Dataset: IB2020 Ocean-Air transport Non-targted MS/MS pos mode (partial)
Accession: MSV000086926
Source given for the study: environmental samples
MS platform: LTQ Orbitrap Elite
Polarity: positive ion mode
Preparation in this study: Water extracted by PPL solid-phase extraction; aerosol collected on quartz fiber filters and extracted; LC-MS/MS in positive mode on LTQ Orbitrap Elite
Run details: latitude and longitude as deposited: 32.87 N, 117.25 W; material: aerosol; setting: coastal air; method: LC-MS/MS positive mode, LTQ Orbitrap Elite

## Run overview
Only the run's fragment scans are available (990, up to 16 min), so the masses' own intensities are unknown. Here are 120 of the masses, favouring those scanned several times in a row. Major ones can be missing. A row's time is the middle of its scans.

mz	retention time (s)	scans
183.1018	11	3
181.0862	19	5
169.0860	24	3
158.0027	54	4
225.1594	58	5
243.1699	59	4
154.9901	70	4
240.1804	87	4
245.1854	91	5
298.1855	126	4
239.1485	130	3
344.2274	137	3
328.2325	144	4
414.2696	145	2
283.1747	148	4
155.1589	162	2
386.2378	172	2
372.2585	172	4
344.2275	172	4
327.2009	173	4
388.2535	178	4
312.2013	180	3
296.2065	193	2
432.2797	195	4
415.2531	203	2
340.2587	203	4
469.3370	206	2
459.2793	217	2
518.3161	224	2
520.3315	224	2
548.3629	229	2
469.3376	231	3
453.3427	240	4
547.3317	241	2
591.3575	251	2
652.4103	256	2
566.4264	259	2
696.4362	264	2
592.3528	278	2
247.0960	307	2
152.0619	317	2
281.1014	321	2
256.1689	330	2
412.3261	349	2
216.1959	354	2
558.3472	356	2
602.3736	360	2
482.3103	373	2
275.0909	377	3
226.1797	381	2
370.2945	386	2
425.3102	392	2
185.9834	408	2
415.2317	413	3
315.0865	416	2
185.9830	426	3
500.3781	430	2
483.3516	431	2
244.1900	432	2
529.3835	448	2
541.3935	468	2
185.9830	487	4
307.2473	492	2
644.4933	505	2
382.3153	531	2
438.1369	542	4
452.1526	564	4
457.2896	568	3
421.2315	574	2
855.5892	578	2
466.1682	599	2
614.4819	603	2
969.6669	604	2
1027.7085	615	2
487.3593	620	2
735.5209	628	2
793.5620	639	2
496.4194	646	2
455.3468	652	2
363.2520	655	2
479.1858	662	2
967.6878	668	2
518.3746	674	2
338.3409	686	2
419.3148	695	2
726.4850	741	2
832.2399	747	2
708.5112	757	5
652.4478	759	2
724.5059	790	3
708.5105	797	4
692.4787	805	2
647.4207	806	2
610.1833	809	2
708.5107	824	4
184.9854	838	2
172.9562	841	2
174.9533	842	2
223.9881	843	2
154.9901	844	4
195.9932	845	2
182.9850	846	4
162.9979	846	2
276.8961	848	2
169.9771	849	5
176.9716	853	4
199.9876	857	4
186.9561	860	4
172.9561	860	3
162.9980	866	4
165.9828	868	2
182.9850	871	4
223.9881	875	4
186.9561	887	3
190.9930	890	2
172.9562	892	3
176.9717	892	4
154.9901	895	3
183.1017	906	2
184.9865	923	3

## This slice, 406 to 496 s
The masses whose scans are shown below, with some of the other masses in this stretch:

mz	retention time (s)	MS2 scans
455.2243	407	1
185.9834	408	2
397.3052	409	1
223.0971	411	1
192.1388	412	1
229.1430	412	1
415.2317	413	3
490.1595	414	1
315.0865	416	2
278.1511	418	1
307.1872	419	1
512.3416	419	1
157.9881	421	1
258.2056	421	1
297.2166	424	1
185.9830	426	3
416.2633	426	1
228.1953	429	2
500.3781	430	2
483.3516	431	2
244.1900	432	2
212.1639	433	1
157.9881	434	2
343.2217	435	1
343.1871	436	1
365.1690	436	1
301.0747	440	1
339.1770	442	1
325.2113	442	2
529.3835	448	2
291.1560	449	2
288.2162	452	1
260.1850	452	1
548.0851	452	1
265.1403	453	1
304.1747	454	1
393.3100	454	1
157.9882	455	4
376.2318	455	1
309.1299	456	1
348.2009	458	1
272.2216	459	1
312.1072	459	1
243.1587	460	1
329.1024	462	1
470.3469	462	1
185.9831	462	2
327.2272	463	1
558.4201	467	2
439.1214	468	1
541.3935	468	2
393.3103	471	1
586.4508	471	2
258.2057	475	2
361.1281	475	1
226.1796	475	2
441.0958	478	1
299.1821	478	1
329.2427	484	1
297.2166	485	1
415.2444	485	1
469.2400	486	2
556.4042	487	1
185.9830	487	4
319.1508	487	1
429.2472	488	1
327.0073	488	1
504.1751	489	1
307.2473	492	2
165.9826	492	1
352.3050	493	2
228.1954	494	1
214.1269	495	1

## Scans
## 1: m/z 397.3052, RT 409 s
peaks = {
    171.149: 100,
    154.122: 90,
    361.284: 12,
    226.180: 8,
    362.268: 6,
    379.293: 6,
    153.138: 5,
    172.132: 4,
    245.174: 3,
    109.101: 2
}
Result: C22H41N2O4+; most likely C22H40N2O4 as [M+H]+. No structure assigned. Class: Fatty Acyls.
Fragment ions: 153.138: C9H17N2+; 154.122: C9H16NO+; 171.149: C9H19N2O+; 226.180: C13H24NO2+ (loss of C9H17NO2); 361.284: C22H37N2O2+ (loss of 2 H2O); 362.268: C22H36NO3+ (loss of H2O + NH3); 379.293: C22H39N2O3+ (loss of H2O)
Structure candidates for C22H40N2O4 [M+H]+, most likely first: NC(=O)CC1(CNC(=O)CCCCCCCCCCCC(=O)O)CCCCC1 (in silico), p=0.11; not listed, p=0.89

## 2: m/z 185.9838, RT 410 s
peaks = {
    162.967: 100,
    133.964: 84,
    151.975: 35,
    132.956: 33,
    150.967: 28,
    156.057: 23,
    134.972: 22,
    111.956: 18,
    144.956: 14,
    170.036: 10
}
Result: Reads as inorganic or metal-containing ion.

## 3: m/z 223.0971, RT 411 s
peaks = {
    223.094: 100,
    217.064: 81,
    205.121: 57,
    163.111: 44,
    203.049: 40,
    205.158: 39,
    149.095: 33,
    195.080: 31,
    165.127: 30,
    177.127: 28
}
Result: C12H15O4+; most likely C12H14O4 as [M+H]+. No structure assigned.

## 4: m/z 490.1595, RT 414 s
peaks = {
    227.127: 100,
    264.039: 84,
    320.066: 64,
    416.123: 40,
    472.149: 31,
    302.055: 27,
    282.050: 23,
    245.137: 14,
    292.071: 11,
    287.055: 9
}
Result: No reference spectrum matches. Formula candidates: C26H24N3O7+ 0.78. Top candidate: [M+H]+ of C26H23N3O7. Under C26H24N3O7+: assigned product ions: 472.149 C26H22N3O6+, 416.123 C23H18N3O5+, 320.066 C17H10N3O4+, 292.071 C16H10N3O3+, 282.050 C14H8N3O4+. Mass differences fit H2O to 472.149.

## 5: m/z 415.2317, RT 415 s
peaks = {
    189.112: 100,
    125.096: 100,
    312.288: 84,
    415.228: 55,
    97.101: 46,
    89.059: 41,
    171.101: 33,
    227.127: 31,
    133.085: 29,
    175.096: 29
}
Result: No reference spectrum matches. No confident formula. Low-mass fragments fit 171.101 C9H15O3+, 133.085 C6H13O3+, 125.096 C8H13O+, 97.101 C7H13+, 89.059 C4H9O2+. Commonly read as 133.085 (polyethylene glycol unit), 89.059 (polyethylene glycol unit), though other structures fit.

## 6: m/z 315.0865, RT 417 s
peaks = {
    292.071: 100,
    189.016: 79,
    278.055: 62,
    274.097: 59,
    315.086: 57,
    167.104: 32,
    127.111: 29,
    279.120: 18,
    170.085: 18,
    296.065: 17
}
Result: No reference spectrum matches. No confident formula.

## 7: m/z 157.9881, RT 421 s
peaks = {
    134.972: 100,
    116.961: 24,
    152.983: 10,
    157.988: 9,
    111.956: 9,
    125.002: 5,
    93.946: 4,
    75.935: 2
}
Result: Reads as inorganic or metal-containing ion.

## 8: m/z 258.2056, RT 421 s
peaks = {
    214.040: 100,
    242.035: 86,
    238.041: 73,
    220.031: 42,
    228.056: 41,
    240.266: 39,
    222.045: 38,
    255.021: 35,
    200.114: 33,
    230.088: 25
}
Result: Tentative composition C14H28NO3+. Another ion of the same compound would help confirm this.

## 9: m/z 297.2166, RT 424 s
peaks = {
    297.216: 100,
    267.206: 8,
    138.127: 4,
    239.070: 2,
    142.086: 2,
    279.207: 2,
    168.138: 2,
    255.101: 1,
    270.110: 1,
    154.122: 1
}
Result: C16H29N2O3+; most likely C16H28N2O3 as [M+H]+. No structure assigned.
Fragment ions: 138.127: C9H16N+ (loss of C7H13NO3); 142.086: C7H12NO2+ (loss of C9H17NO); 154.122: C9H16NO+ (loss of C7H13NO2); 168.138: C10H18NO+ (loss of C6H11NO2); 267.206: C15H27N2O2+ (loss of CH2O); 297.216: C16H29N2O3+ precursor

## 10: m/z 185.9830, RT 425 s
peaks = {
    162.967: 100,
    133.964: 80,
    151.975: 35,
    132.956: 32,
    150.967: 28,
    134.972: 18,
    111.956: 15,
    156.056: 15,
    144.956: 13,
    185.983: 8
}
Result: Reads as inorganic or metal-containing ion.

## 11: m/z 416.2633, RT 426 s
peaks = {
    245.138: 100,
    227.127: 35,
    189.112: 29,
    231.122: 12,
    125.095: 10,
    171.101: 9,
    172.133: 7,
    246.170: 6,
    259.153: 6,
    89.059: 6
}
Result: Tentative composition C21H38NO7+.
Fragment ions: 89.059: C4H9O2+; 125.095: C8H13O+; 171.101: C9H15O3+; 172.133: C9H18NO2+; 189.112: C9H17O4+; 227.127: C12H19O4+ (loss of C9H19NO3); 231.122: C11H19O5+ (loss of C10H19NO2); 245.138: C12H21O5+ (loss of C9H17NO2); 246.170: C12H24NO4+ (loss of C9H14O3); 259.153: C13H23O5+ (loss of C8H15NO2)

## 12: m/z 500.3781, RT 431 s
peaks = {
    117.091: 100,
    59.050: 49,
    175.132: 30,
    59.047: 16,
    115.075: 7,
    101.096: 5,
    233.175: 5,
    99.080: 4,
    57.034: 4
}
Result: Likely PPG (8), CC(O)COC(C)COC(C)COC(C)COC(C)COC(C)COC(C)COC(C)CO (C24H50O9, [M+NH4]+). Class: Organooxygen compounds.
Fragment ions: 59.050: C3H7O+; 101.096: C6H13O+; 115.075: C6H11O2+; 117.091: C6H13O2+; 175.132: C9H19O3+
Structure candidates for C24H50O9 [M+NH4]+, most likely first: PPG (8), CC(O)COC(C)COC(C)COC(C)COC(C)COC(C)COC(C)COC(C)CO, p=0.85; not listed, p=0.15

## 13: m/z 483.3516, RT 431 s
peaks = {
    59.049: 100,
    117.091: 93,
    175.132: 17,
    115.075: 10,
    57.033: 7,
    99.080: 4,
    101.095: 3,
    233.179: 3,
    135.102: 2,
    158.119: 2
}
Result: Elutes with scan 12, and the two masses fit one molecule, C24H50O9, as [M+NH4]+ there and [M+H]+ here. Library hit: PPG (8); C24H50O9; [M+H]+; CC(O)COC(C)COC(C)COC(C)COC(C)COC(C)COC(C)COC(C)CO. Stereochemistry is not determined. Belongs to Organooxygen compounds.
Fragment ions: 57.033: C3H5O+; 59.049: C3H7O+; 99.080: C6H11O+; 101.095: C6H13O+; 115.075: C6H11O2+; 117.091: C6H13O2+; 175.132: C9H19O3+

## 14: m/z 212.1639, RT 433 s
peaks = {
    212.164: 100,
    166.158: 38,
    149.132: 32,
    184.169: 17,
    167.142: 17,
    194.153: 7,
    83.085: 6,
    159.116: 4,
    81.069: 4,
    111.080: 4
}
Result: Ion formula C12H22NO2+; adduct and structure open.
Fragment ions: 81.069: C6H9+ (loss of C6H13NO2); 83.085: C6H11+ (loss of C6H11NO2); 111.080: C7H11O+ (loss of C5H11NO); 149.132: C11H17+ (loss of CH5NO2); 159.116: C12H15+ (loss of 2 H2O + NH3); 166.158: C11H20N+ (loss of CH2O2); 167.142: C11H19O+ (loss of CH3NO); 184.169: C11H22NO+ (loss of CO); 194.153: C12H20NO+ (loss of H2O); 212.164: C12H22NO2+ precursor

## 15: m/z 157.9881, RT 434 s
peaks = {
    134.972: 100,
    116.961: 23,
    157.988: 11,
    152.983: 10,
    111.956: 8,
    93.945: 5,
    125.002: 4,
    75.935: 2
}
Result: Reads as inorganic or metal-containing ion.

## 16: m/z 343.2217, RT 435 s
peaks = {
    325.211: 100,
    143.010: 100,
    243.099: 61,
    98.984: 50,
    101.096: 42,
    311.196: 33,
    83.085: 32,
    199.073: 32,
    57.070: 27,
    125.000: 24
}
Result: Ion formula C17H31N2O5+; adduct and structure open. This scan alone may not settle the call.

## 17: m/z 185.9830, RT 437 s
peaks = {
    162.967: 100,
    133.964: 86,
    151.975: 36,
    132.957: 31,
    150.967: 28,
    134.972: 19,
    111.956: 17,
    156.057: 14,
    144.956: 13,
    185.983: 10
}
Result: Reads as inorganic or metal-containing ion.

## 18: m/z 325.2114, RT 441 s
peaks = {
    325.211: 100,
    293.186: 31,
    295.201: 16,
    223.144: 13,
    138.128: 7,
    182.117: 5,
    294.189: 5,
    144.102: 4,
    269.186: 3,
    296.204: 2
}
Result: Ion formula C17H29N2O4+; adduct and structure open.
Fragment ions: 138.128: C9H16N+ (loss of C8H13NO4); 144.102: C7H14NO2+ (loss of C10H15NO2); 182.117: C10H16NO2+ (loss of C7H13NO2); 223.144: C12H19N2O2+ (loss of C5H10O2); 269.186: C14H25N2O3+ (loss of C3H4O); 293.186: C16H25N2O3+ (loss of CH4O); 295.201: C16H27N2O3+ (loss of CH2O); 325.211: C17H29N2O4+ precursor

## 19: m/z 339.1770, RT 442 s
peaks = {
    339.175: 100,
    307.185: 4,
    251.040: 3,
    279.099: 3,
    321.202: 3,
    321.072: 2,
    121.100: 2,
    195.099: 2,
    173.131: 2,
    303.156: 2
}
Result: Tentative composition C16H28NaO6+. This scan alone may not settle the call.

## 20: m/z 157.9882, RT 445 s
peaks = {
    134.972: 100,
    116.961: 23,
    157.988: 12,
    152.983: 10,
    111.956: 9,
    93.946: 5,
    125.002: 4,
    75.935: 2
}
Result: Reads as inorganic or metal-containing ion.

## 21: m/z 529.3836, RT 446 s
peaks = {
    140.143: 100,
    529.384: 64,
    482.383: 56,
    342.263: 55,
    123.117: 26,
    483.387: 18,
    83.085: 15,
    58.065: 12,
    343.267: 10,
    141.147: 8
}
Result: C28H53N2O7+; most likely C28H52N2O7 as [M+H]+. No structure assigned.
Fragment ions: 58.065: C3H8N+; 83.085: C6H11+; 123.117: C9H15+; 140.143: C9H18N+; 342.263: C19H36NO4+ (loss of C9H17NO3); 529.384: C28H53N2O7+ precursor

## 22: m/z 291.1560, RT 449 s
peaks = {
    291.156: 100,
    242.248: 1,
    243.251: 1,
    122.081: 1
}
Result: Ion formula C15H24NaO4+; adduct and structure open. Another ion of the same compound would help confirm this.

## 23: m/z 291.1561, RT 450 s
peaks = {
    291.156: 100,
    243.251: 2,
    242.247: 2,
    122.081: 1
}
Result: Ion formula C15H24NaO4+; adduct and structure open. Another ion of the same compound would help confirm this.

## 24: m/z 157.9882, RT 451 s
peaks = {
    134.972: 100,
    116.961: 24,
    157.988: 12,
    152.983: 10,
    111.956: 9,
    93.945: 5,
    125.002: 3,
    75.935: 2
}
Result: Reads as inorganic or metal-containing ion.

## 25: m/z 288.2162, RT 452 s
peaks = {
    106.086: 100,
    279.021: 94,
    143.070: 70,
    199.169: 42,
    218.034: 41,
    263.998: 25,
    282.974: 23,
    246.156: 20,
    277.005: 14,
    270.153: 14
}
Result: Ion formula C15H30NO4+; adduct and structure open.

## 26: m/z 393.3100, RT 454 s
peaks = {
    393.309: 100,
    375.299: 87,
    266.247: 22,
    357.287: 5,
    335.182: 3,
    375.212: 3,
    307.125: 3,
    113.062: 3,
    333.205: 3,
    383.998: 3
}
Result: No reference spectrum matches. Formula candidates: C23H41N2O3+ 0.93. Top candidate: [M+H]+ of C23H40N2O3. Under C23H41N2O3+: assigned ions: 375.299 C23H39N2O2+, 266.247 C17H32NO+. Mass differences fit H2O to 375.299.

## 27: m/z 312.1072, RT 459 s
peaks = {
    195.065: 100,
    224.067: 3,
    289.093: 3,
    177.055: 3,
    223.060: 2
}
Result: Ion formula C14H18NO7+; adduct and structure open.
Fragment ions: 195.065: C10H11O4+ (loss of C4H7NO3)

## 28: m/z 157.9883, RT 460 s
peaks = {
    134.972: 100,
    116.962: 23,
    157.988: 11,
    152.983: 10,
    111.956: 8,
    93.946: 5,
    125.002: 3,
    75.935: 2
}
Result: Reads as inorganic or metal-containing ion.

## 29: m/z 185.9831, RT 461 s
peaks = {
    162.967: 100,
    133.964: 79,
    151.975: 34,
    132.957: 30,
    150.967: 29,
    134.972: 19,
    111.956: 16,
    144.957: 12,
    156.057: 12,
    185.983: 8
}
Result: Reads as inorganic or metal-containing ion.

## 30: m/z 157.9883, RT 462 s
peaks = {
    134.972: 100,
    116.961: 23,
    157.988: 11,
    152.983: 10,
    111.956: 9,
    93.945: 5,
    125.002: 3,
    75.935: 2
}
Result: Reads as inorganic or metal-containing ion.

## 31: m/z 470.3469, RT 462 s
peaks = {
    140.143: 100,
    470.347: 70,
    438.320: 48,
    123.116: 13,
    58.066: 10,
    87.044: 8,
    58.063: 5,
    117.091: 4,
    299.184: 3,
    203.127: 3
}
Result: Tentative composition C26H48NO6+.
Fragment ions: 58.066: C3H8N+; 87.044: C4H7O2+; 117.091: C6H13O2+; 123.116: C9H15+; 140.143: C9H18N+; 438.320: C25H44NO5+ (loss of CH4O); 470.347: C26H48NO6+ precursor

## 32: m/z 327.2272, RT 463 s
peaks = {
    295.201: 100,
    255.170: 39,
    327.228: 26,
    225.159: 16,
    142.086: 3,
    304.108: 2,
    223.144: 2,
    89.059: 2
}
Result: Tentative composition C17H31N2O4+.
Fragment ions: 225.159: C12H21N2O2+ (loss of C5H10O2); 255.170: C13H23N2O3+ (loss of C4H8O); 295.201: C16H27N2O3+ (loss of CH4O); 327.228: C17H31N2O4+ precursor

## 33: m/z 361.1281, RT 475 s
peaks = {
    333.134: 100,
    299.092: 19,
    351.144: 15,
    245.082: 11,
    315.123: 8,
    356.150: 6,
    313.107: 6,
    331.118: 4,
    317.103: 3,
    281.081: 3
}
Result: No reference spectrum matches. Formula candidates: C20H17N4O3+ 0.23. Mass differences fit CO to 333.134.

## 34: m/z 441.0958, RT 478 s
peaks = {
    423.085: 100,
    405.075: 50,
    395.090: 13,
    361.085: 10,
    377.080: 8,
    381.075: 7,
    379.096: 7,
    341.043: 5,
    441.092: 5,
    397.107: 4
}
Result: Tentative composition C26H17O7+. Another ion of the same compound would help confirm this.
Fragment ions: 361.085: C25H13O3+ (loss of CH4O4); 377.080: C25H13O4+ (loss of CH2O2 + H2O); 379.096: C25H15O4+ (loss of CH2O3); 381.075: C24H13O5+ (loss of C2H4O2); 395.090: C25H15O5+ (loss of CH2O2); 423.085: C26H15O6+ (loss of H2O); 441.092: C26H17O7+ precursor

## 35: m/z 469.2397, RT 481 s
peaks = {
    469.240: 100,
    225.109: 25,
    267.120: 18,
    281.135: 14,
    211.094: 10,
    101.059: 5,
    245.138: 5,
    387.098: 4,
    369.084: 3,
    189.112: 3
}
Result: Tentative composition C22H38NaO9+.
Fragment ions: 101.059: C5H9O2+; 189.112: C9H17O4+; 211.094: C9H16NaO4+; 225.109: C10H18NaO4+; 245.138: C12H21O5+; 267.120: C12H20NaO5+; 281.135: C13H22NaO5+ (loss of C9H16O4); 469.240: C22H38NaO9+ precursor

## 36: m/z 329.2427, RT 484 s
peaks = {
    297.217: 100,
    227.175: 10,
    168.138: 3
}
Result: Ion formula C17H33N2O4+; adduct and structure open.
Fragment ions: 227.175: C12H23N2O2+ (loss of C5H10O2); 297.217: C16H29N2O3+ (loss of CH4O)

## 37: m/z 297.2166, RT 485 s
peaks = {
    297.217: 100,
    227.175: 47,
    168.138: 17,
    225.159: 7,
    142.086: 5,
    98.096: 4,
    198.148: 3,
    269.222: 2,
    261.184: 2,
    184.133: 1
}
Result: Ion formula C16H29N2O3+; adduct and structure open.
Fragment ions: 98.096: C6H12N+ (loss of C10H17NO3); 142.086: C7H12NO2+ (loss of C9H17NO); 168.138: C10H18NO+ (loss of C6H11NO2); 198.148: C11H20NO2+ (loss of C5H9NO); 225.159: C12H21N2O2+ (loss of C4H8O); 227.175: C12H23N2O2+ (loss of C4H6O); 269.222: C15H29N2O2+ (loss of CO); 297.217: C16H29N2O3+ precursor

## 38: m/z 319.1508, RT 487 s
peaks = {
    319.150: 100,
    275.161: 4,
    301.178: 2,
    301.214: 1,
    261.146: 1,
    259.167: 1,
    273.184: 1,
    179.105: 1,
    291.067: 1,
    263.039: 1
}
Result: Ion formula C16H24NaO5+; adduct and structure open.

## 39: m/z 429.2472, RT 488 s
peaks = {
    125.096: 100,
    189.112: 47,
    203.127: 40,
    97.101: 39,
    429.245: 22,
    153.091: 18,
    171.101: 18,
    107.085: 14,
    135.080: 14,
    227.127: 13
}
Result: Ion formula C22H37O8+; adduct and structure open.
Fragment ions: 97.101: C7H13+; 107.085: C8H11+; 125.096: C8H13O+; 135.080: C9H11O+; 153.091: C9H13O2+; 171.101: C9H15O3+; 189.112: C9H17O4+; 203.127: C10H19O4+; 227.127: C12H19O4+; 429.245: C22H37O8+ precursor

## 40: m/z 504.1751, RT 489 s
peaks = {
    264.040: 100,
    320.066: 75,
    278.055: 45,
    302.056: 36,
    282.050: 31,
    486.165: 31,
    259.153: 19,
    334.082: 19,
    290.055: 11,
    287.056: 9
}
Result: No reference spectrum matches. Formula candidates: C27H26N3O7+ 0.76. Top candidate: [M+H]+ of C27H25N3O7. Under C27H26N3O7+: fragments: 486.165 C27H24N3O6+, 334.082 C18H12N3O4+, 320.066 C17H10N3O4+, 282.050 C14H8N3O4+, 278.055 C15H8N3O3+. Mass differences fit H2O to 486.165.

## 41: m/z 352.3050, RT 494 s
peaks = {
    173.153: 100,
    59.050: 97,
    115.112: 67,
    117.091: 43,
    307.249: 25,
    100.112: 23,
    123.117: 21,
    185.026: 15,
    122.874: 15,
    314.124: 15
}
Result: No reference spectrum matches. No confident formula. Low-mass fragments fit 123.117 C9H15+, 117.091 C6H13O2+, 115.112 C7H15O+, 100.112 C6H14N+.

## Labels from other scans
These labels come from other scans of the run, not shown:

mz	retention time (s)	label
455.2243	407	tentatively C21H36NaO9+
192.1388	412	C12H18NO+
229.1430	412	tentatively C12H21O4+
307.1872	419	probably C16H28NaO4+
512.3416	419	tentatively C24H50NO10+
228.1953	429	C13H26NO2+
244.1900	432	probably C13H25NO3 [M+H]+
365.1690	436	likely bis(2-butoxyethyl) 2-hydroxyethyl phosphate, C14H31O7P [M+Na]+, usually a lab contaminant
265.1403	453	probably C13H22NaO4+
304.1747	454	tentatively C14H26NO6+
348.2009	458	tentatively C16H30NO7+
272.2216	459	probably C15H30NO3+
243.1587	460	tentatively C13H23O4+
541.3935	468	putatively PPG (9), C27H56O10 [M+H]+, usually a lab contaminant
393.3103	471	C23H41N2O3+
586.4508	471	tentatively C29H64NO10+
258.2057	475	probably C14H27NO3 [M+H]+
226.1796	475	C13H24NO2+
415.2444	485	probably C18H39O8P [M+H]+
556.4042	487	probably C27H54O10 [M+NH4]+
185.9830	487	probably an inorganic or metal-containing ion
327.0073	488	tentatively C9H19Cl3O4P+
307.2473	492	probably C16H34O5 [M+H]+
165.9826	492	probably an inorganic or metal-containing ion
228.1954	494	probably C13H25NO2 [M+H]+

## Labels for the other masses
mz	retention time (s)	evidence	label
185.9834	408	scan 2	probably an inorganic or metal-containing ion
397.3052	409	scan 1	probably C22H40N2O4 [M+H]+
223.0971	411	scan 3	probably C12H14O4 [M+H]+
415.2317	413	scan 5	unknown
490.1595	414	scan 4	unknown
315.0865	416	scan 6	unknown
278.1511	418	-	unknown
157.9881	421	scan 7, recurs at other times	probably an inorganic or metal-containing ion (perhaps background, or a peak's tail)
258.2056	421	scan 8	tentatively C14H28NO3+
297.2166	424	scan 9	probably C16H28N2O3 [M+H]+
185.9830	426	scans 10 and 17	probably an inorganic or metal-containing ion
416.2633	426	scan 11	tentatively C21H38NO7+
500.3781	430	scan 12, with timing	probably [M+NH4]+ of the molecule that gives 483.3516 (putatively PPG (8)), usually a lab contaminant
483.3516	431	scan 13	putatively PPG (8), C24H50O9 [M+H]+, usually a lab contaminant
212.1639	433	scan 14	C12H22NO2+
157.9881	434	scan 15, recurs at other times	probably an inorganic or metal-containing ion (perhaps background, or a peak's tail)
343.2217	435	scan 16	probably C17H31N2O5+
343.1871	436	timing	probably [M+H]+ of the molecule that gives 365.1690 (likely bis(2-butoxyethyl) 2-hydroxyethyl phosphate), usually a lab contaminant
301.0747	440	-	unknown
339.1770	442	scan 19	tentatively C16H28NaO6+
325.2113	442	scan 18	C17H29N2O4+
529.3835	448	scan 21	probably C28H52N2O7 [M+H]+
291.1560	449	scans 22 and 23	probably C15H24NaO4+
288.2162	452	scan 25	probably C15H30NO4+
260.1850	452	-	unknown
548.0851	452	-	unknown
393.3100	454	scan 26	unknown
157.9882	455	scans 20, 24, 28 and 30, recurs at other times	probably an inorganic or metal-containing ion (perhaps background, or a peak's tail)
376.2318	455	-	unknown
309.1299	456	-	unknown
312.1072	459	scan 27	C14H18NO7+
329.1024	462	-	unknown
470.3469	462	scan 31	tentatively C26H48NO6+
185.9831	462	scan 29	probably an inorganic or metal-containing ion
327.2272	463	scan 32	tentatively C17H31N2O4+
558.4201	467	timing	probably [M+NH4]+ of the molecule that gives 541.3935 (putatively PPG (9)), usually a lab contaminant
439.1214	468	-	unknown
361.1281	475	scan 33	unknown
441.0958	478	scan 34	tentatively C26H17O7+
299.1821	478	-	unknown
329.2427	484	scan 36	C17H33N2O4+
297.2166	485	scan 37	C16H29N2O3+
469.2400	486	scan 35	tentatively C22H38NaO9+
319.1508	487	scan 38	probably C16H24NaO5+
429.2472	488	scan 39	C22H37O8+
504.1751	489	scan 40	unknown
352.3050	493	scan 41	unknown
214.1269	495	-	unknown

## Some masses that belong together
- At 431 s, 2 masses probably come from one molecule, putatively PPG (8) (C24H50O9), usually a lab contaminant: 483.3516 [M+H]+ and 500.3781 [M+NH4]+.
- At 436 s, 2 masses probably come from one molecule, likely bis(2-butoxyethyl) 2-hydroxyethyl phosphate (C14H31O7P), usually a lab contaminant: 365.1690 [M+Na]+ and 343.1871 [M+H]+.
- At 468 s, 2 masses probably come from one molecule, putatively PPG (9) (C27H56O10), usually a lab contaminant: 541.3935 [M+H]+ and 558.4201 [M+NH4]+.